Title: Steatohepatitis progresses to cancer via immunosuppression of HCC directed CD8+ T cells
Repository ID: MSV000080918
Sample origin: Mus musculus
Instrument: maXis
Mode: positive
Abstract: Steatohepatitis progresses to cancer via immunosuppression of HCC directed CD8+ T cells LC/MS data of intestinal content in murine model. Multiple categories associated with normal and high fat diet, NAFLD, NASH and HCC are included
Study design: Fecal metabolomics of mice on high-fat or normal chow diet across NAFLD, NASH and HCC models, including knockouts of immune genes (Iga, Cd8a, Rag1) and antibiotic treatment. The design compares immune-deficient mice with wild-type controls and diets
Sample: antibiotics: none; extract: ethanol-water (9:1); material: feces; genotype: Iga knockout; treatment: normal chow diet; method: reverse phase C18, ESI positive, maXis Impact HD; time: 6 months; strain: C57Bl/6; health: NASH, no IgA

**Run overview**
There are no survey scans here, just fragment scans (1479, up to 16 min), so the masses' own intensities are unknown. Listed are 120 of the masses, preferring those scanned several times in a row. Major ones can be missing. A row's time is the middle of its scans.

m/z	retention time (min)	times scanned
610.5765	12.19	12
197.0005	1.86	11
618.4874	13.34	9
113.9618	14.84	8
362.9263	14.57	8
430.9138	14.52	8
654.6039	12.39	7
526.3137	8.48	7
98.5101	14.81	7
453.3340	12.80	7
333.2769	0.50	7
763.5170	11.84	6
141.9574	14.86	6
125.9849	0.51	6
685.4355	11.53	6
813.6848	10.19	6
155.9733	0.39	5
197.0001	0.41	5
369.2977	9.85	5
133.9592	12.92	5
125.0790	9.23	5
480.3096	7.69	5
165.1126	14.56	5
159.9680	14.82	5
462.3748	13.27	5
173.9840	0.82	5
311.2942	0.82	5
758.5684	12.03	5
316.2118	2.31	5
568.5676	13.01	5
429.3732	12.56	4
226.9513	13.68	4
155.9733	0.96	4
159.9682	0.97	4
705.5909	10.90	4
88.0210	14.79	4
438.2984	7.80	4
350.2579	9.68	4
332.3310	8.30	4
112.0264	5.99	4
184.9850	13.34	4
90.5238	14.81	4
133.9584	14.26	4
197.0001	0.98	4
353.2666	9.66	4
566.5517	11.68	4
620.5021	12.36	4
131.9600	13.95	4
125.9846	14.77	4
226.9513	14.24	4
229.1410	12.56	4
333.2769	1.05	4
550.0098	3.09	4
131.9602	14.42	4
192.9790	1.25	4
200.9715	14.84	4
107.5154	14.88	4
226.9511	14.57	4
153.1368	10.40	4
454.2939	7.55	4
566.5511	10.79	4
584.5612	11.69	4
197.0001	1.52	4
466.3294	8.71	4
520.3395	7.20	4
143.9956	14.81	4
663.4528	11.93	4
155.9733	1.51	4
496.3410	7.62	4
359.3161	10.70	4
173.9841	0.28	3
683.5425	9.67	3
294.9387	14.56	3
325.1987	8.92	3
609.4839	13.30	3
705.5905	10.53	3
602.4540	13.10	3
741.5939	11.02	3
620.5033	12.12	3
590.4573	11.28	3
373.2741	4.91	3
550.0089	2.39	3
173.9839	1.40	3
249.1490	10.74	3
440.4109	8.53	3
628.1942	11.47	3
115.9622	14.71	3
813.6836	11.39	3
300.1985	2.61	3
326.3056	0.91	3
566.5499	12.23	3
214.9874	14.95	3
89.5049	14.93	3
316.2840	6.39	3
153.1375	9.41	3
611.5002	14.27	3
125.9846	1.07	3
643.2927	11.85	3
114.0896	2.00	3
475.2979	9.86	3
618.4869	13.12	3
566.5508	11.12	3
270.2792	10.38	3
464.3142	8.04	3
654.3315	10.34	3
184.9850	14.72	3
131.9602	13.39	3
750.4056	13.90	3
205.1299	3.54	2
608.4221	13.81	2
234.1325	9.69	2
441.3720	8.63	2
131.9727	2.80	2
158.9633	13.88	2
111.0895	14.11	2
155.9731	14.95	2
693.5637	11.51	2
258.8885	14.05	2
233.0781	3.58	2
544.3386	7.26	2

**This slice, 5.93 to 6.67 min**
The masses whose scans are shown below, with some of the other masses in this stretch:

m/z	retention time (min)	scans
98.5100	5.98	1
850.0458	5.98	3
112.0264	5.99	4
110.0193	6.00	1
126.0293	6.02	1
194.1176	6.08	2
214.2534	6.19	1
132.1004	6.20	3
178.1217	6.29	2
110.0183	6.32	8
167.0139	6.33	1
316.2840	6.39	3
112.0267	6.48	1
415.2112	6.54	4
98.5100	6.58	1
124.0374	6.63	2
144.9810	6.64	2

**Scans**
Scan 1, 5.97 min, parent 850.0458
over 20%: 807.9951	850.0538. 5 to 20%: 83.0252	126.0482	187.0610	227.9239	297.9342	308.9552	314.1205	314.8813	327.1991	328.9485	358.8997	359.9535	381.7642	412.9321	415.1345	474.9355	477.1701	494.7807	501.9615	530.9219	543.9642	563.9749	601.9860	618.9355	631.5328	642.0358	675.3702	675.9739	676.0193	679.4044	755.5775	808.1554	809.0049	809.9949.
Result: Losses from the precursor: C3H6 to 807.9951.

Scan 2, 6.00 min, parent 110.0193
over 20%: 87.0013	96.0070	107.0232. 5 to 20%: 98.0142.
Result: Likely inorganic or metal-containing ion. A better scan would help confirm this.

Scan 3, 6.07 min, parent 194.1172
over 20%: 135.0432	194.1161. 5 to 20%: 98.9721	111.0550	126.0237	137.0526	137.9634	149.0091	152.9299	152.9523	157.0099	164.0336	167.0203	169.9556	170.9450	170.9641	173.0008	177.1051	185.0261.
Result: Tentative composition C11H16NO2+. A better scan would help confirm this.

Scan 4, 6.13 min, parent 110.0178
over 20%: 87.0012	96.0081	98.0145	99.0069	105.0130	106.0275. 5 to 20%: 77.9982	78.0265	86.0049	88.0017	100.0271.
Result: Reads as magnesium adduct ion (MgC2H7O2Na+).

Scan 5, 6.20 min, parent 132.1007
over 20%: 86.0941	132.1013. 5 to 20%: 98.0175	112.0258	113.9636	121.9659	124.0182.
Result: Tentative composition C6H14NO2+. A better scan would help confirm this.

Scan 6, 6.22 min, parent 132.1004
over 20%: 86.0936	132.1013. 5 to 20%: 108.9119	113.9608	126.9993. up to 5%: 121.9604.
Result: Tentative composition C6H14NO2+. A better scan would help confirm this.

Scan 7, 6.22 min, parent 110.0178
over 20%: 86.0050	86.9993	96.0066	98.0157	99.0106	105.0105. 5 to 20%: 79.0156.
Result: Reads as magnesium adduct ion (MgC2H7O2Na+).

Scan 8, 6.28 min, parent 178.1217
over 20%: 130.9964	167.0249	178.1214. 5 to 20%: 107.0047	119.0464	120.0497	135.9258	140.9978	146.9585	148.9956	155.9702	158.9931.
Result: Tentative composition C11H16NO+. A better scan would help confirm this.

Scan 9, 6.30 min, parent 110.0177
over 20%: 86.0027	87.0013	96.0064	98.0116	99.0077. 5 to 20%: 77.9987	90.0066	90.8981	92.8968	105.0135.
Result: Reads as magnesium adduct ion (MgC2H7O2Na+).

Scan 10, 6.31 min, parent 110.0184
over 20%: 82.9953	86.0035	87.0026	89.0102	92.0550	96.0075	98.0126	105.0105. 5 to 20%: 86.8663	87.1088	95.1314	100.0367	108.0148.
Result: Likely inorganic or metal-containing ion. A better scan would help confirm this.

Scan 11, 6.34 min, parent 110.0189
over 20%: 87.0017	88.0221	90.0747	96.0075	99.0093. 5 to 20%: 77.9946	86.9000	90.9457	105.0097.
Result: Likely inorganic or metal-containing ion.

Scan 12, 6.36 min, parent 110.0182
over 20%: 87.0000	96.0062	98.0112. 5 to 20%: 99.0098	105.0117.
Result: Likely inorganic or metal-containing ion.

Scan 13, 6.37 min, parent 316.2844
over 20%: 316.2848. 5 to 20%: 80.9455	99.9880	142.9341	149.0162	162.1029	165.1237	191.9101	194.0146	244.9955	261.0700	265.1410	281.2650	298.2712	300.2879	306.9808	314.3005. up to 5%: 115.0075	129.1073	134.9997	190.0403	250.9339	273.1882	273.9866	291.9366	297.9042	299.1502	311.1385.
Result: Tentative composition C18H38NO3+.

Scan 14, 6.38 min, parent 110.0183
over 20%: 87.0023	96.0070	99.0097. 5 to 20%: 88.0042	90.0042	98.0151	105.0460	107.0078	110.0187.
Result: Likely inorganic or metal-containing ion.

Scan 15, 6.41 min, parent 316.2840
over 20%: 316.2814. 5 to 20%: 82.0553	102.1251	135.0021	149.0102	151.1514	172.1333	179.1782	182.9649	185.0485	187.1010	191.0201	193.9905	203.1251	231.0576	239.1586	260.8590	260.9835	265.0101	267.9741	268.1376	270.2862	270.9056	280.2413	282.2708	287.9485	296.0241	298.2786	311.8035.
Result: Tentative composition C18H38NO3+. Some main peaks are unassigned, so the spectrum may be mixed.

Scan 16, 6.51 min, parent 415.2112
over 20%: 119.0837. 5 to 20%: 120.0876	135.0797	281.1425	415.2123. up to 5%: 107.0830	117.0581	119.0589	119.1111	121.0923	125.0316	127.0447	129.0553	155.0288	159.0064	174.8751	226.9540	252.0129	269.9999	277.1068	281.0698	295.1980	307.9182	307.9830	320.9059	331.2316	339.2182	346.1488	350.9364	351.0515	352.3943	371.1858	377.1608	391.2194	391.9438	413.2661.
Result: Tentative composition C24H31O6+. Some main peaks are unassigned, so the spectrum may be mixed.

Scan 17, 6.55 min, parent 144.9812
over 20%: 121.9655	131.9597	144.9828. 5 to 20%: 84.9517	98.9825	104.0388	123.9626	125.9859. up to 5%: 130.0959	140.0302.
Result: Likely inorganic or metal-containing ion.

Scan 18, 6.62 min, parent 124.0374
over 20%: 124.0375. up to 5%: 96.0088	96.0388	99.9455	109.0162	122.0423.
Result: Likely inorganic or metal-containing ion. A better scan would help confirm this.

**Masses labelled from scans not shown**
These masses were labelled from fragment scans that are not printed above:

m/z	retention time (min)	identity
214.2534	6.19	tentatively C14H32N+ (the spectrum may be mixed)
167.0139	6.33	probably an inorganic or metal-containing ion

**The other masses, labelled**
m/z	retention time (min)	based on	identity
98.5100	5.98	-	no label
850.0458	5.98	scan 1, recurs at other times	no label (perhaps background, or a peak's tail)
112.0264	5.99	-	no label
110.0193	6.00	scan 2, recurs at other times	probably an inorganic or metal-containing ion (perhaps background, or a peak's tail)
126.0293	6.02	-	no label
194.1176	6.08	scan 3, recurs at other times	tentatively C11H16NO2+ (perhaps background, or a peak's tail)
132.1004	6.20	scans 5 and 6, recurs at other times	tentatively C6H14NO2+ (perhaps background, or a peak's tail)
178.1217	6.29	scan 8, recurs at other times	tentatively C11H16NO+ (perhaps background, or a peak's tail)
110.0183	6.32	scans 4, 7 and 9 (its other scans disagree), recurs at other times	probably a magnesium adduct ion (perhaps background, or a peak's tail)
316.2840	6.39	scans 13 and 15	tentatively C18H38NO3+
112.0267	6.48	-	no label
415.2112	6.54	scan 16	tentatively C24H31O6+ (the spectrum may be mixed)
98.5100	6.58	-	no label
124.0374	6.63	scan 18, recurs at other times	probably an inorganic or metal-containing ion (perhaps background, or a peak's tail)
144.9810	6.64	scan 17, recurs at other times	probably an inorganic or metal-containing ion (perhaps background, or a peak's tail)